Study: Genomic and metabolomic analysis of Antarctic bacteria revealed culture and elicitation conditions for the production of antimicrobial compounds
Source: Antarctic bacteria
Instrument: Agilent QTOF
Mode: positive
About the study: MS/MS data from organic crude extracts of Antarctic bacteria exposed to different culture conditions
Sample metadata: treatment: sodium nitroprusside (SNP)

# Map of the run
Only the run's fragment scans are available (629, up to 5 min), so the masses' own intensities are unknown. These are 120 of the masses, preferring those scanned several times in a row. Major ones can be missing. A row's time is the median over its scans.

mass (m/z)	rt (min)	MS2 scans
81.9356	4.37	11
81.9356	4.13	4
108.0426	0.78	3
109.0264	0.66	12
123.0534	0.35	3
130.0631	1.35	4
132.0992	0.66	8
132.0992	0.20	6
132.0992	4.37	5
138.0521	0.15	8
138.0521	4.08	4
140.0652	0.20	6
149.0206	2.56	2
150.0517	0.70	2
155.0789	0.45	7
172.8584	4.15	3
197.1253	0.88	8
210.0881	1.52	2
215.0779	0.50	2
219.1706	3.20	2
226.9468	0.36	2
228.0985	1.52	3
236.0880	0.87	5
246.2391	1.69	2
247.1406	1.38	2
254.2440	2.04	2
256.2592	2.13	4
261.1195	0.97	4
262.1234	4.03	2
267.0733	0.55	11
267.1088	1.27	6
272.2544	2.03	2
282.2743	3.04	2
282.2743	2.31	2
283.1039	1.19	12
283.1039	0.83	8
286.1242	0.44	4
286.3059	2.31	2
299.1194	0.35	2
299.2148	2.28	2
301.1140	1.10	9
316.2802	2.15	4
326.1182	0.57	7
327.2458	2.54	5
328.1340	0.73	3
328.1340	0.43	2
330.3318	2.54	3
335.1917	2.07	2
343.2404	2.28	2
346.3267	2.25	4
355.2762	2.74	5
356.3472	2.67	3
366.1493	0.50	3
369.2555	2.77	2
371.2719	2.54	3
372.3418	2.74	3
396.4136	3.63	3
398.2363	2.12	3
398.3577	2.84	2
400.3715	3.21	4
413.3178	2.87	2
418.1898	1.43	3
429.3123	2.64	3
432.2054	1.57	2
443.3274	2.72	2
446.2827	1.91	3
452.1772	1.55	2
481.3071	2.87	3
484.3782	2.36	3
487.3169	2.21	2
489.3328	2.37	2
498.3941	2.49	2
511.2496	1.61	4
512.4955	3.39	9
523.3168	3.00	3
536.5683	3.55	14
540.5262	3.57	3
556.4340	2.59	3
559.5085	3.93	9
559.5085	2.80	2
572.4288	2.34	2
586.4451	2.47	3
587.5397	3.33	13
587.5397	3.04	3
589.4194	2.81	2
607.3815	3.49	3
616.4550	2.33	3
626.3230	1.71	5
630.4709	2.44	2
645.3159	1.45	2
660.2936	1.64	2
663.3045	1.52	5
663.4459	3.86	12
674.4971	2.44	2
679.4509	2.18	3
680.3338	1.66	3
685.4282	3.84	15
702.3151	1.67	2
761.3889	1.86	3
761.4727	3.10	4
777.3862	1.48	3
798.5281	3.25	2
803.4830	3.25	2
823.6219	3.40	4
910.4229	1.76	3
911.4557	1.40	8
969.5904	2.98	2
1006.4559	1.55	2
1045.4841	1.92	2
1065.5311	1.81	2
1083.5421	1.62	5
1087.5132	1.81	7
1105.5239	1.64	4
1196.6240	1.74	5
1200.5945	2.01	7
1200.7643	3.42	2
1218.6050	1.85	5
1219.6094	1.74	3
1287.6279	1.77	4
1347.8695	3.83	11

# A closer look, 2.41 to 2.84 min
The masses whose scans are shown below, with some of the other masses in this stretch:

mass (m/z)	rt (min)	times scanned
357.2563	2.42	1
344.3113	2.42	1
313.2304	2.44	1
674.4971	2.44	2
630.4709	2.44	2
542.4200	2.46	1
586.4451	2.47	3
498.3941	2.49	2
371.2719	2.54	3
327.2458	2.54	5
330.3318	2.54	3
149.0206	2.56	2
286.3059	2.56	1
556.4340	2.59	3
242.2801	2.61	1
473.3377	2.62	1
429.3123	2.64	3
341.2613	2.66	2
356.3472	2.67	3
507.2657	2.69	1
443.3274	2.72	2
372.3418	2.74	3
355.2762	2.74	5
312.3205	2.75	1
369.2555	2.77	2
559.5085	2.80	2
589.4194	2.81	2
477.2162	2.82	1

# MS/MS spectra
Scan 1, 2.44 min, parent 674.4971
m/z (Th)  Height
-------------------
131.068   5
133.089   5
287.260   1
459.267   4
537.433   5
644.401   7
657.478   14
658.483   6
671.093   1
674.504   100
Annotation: Tentative composition C33H72NO12+. A better scan would help confirm this. Estimated probability 0.88.
Fragment ions:
131.068 C6H11O3+
537.433 C29H61O8+
657.478 C33H69O12+ (NH3 lost)
674.504 precursor

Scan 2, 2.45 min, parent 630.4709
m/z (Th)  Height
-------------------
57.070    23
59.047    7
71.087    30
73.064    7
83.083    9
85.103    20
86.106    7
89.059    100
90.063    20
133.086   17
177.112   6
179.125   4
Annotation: [M+NH4]+ of C31H64O11; a weak lead is CCCCCCCCCCCOCCOCCOCCOCCOCCOCCOCCOCCOCCOCCO or something close to it. Estimated probability 0.57.
Fragment ions:
57.070 C4H9+
59.047 C3H7O+
71.087 C5H11+
73.064 C4H9O+
89.059 C4H9O2+
133.086 C6H13O3+
177.112 C8H17O4+

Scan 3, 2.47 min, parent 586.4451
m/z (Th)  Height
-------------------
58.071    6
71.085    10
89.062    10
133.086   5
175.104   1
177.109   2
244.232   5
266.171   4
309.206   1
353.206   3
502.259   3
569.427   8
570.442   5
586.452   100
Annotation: The ion is C29H64NO10+. A better scan would help confirm this.

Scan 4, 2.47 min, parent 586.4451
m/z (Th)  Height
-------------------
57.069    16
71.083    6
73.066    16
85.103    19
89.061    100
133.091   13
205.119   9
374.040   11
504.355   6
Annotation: Likely formula C29H60O10 ([M+NH4]+, ion C29H64NO10+). Estimated probability 0.91. Likely class: Organooxygen compounds. A better scan would help confirm this.
Fragment ions:
57.069 C4H9+
73.066 C4H9O+
89.061 C4H9O2+
Candidates for C29H60O10 [M+NH4]+, with the chance of each:
CCCCCCCCCCCOCCOCCOCCOCCOCCOCCOCCOCCOCCO, p=38%
not listed, p=62%

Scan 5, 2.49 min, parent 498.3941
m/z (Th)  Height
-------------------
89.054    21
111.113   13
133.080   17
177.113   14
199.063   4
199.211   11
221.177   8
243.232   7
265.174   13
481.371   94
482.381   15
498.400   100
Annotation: Likely formula C25H52O8 ([M+NH4]+, ion C25H56NO8+). A better scan would help confirm this. Estimated probability 0.87.
Fragment ions:
177.113 C8H17O4+
243.232 C15H31O2+
481.371 C25H53O8+ (NH3 lost)
498.400 precursor
Candidates for C25H52O8 [M+NH4]+, with the chance of each:
CCCCCCCCCCCOCCOCCOCCOCCOCCOCCOCCO, p=38%
not listed, p=62%

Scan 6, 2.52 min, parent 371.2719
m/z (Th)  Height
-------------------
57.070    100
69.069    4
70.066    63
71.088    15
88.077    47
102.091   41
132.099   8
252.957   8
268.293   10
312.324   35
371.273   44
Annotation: Low-mass fragments fit 70.066 C4H8N+, 57.070 C4H9+. No confident formula. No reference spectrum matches.

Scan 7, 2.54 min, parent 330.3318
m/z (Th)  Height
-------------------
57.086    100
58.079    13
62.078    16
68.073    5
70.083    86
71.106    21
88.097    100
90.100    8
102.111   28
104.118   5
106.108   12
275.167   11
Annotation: Tentative composition C20H44NO2+. A better scan would help confirm this. Some main peaks are unassigned, so the spectrum may be mixed.

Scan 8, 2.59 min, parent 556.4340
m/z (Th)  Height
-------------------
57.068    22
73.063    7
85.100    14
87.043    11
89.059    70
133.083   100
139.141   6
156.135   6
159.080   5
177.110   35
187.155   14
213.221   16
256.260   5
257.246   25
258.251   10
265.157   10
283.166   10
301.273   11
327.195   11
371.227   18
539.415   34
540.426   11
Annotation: Likely formula C28H58O9 ([M+NH4]+, ion C28H62NO9+). A better scan would help confirm this. Estimated probability 0.92.
Fragment ions:
57.068 C4H9+
73.063 C4H9O+
85.100 C6H13+
87.043 C4H7O2+
89.059 C4H9O2+
159.080 C11H11O+
177.110 C8H17O4+
213.221 C14H29O+
256.260 C16H34NO+
257.246 C16H33O2+
301.273 C18H37O3+
371.227 C16H35O9+
539.415 C28H59O9+ (NH3 lost)
Candidates for C28H58O9 [M+NH4]+, with the chance of each:
Octaethylene glycol monododecyl ether, CCCCCCCCCCCCOCCOCCOCCOCCOCCOCCOCCOCCO, p=41%
CCCCCCOCCOCCOCCOCCOCCOCCOCCOCCOCCCCCC, p=6%
CCCCCCCOCCOCCOCCOCCOCCOCCOCCOCCOCCCCC, p=5%
CCCCCCCCCCCCC(O)COCCOCCOCCOCCOCCOCCOCCO, p=4%
not listed, p=44%

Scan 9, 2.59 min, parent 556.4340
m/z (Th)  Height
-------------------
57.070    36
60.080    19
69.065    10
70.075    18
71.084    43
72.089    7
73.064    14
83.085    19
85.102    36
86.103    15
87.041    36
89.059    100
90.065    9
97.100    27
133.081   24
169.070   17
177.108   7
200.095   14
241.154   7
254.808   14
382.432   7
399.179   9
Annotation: Likely formula C28H58O9 ([M+NH4]+, ion C28H62NO9+). A better scan would help confirm this. Estimated probability 0.92.
Fragment ions:
57.070 C4H9+
71.084 C5H11+
73.064 C4H9O+
83.085 C6H11+
85.102 C6H13+
89.059 C4H9O2+
97.100 C7H13+
169.070 C5H13O6+
Candidates for C28H58O9 [M+NH4]+, with the chance of each:
Octaethylene glycol monododecyl ether, CCCCCCCCCCCCOCCOCCOCCOCCOCCOCCOCCOCCO, p=41%
CCCCCCOCCOCCOCCOCCOCCOCCOCCOCCOCCCCCC, p=6%
CCCCCCCOCCOCCOCCOCCOCCOCCOCCOCCOCCCCC, p=5%
CCCCCCCCCCCCC(O)COCCOCCOCCOCCOCCOCCOCCO, p=4%
not listed, p=44%

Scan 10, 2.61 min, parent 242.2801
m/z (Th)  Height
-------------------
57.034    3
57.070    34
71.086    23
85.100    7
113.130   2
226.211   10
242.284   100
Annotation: The ion is C16H36N+. Estimated probability 1.00. Likely class: Organonitrogen compounds.
Fragment ions:
57.070 C4H9+
71.086 C5H11+
85.100 C6H13+
242.284 precursor

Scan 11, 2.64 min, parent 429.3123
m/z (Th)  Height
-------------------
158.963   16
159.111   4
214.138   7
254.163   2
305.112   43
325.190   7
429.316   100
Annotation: Tentative composition C22H46NaO6+. Another ion of the same compound would help confirm this.

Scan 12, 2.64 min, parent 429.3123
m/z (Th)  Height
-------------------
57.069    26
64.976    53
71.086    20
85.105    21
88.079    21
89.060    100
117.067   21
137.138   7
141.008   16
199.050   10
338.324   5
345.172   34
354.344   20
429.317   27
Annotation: Tentative composition C22H46NaO6+. Another ion of the same compound would help confirm this. Estimated probability 0.75.
Fragment ions:
57.069 C4H9+
71.086 C5H11+
429.317 precursor

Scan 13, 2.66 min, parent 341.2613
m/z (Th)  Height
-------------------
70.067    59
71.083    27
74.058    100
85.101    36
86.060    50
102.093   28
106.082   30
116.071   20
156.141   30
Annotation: Low-mass fragments fit 116.071 C5H10NO2+, 86.060 C4H8NO+, 85.101 C6H13+, 74.058 C3H8NO+, 70.067 C4H8N+. Formula candidates: C19H37N2OS+, score 0.24. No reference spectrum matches.

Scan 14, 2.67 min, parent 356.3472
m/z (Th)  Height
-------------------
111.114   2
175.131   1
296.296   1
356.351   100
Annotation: Tentative composition C18H42N7+.

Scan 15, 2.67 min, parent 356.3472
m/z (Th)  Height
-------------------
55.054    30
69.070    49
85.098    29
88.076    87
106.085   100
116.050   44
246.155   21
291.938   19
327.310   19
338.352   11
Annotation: Tentative composition C22H46NO2+. A better scan would help confirm this. Estimated probability 0.70.
Fragment ions:
55.054 C4H7+
69.070 C5H9+
88.076 C4H10NO+
106.085 C4H12NO2+
Candidates for C22H45NO2 [M+H]+, with the chance of each:
18-morpholin-4-yloctadecan-1-ol, OCCCCCCCCCCCCCCCCCCN1CCOCC1, p=9%
not listed, p=91%

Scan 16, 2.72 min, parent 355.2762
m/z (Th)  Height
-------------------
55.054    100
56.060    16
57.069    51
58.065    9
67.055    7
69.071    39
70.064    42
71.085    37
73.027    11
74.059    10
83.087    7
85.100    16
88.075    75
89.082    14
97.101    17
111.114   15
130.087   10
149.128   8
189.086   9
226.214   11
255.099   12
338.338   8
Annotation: Likely siloxane background ion. A better scan would help confirm this. Estimated probability 0.93.

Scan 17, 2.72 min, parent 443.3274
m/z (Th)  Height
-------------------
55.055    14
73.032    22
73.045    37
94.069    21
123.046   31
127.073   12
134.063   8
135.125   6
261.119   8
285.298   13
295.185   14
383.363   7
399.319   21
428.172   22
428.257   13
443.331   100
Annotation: Likely siloxane background ion. A better scan would help confirm this. Estimated probability 0.93.

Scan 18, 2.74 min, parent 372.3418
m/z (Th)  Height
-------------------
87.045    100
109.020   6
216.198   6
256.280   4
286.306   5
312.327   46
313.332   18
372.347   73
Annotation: [M]+ of C22H46NO3; a weak lead is 2-hexadecanoyloxyethyl-(2-hydroxyethyl)-dimethylazanium, CCCCCCCCCCCCCCCC(=O)OCC[N+](C)(C)CCO or something close to it. A better scan would help confirm this. Estimated probability 0.63.
Fragment ions:
87.045 C4H7O2+
312.327 C20H42NO+ (C2H4O2 lost)
372.347 precursor

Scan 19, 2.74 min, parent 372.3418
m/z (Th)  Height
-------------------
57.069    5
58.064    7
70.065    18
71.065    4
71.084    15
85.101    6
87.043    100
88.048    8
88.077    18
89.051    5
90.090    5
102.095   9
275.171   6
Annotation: Tentative composition C22H46NO3+. A better scan would help confirm this. Estimated probability 0.72.
Fragment ions:
57.069 C4H9+
58.064 C3H8N+
70.065 C4H8N+
71.084 C5H11+
85.101 C6H13+
87.043 C4H7O2+
88.077 C4H10NO+
90.090 C4H12NO+

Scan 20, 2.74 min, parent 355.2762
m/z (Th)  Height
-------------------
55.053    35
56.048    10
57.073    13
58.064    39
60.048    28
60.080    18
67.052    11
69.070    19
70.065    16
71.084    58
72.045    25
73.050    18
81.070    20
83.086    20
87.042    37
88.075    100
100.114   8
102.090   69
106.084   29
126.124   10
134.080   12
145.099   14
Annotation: Likely siloxane background ion. A better scan would help confirm this. Estimated probability 0.93.

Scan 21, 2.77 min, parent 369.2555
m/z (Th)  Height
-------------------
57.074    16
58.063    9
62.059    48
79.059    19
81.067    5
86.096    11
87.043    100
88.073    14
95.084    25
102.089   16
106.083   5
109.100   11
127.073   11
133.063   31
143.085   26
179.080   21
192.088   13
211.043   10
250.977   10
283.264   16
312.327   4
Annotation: Low-mass fragments fit 87.043 C4H7O2+, 86.096 C5H12N+, 62.059 C2H8NO+. Formula candidates: C20H37N2O2S+, score 0.24. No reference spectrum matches.

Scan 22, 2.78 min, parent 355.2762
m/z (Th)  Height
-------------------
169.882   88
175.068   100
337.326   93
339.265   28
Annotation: Likely siloxane background ion. A better scan would help confirm this. Estimated probability 0.93.

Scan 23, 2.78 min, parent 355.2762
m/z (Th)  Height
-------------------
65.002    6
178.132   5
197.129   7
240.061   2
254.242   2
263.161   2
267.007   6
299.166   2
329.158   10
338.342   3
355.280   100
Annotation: Likely siloxane background ion. A better scan would help confirm this. Estimated probability 0.93.

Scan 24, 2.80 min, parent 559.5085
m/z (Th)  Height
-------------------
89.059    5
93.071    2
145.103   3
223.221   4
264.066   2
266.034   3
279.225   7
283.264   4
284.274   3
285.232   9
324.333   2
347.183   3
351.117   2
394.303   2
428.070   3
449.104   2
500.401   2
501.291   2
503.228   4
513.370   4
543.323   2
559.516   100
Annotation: Low-mass fragments fit 93.071 C7H9+, 89.059 C4H9O2+. No confident formula. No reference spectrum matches.

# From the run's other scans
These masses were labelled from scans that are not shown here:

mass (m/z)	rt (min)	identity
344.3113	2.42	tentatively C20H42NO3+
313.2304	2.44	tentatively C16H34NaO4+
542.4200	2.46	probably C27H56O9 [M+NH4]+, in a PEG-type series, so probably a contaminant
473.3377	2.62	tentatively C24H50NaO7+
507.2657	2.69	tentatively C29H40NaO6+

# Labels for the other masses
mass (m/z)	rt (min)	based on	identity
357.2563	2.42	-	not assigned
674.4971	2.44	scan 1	tentatively C33H72NO12+, in a PEG-type series, so probably a contaminant
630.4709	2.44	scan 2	tentatively CCCCCCCCCCCOCCOCCOCCOCCOCCOCCOCCOCCOCCOCCO or an isomer, C31H64O11 [M+NH4]+, usually a lab contaminant
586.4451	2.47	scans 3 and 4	probably C29H60O10 [M+NH4]+, in a PEG-type series, so probably a contaminant
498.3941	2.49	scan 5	probably C25H52O8 [M+NH4]+, in a PEG-type series, so probably a contaminant
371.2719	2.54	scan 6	not assigned
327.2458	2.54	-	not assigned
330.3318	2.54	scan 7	tentatively C20H44NO2+ (the spectrum may be mixed)
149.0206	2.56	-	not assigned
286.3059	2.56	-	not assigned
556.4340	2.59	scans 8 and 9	probably C28H58O9 [M+NH4]+
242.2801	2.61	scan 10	C16H36N+
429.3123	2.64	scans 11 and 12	tentatively C22H46NaO6+
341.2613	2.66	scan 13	not assigned
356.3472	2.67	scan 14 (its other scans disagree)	tentatively C18H42N7+
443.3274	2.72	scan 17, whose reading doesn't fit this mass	not assigned
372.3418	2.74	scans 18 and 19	tentatively 2-hexadecanoyloxyethyl-(2-hydroxyethyl)-dimethylazanium or an isomer, C22H46NO3 [M]+
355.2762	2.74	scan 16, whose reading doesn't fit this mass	not assigned
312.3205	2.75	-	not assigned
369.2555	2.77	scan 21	not assigned
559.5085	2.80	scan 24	not assigned
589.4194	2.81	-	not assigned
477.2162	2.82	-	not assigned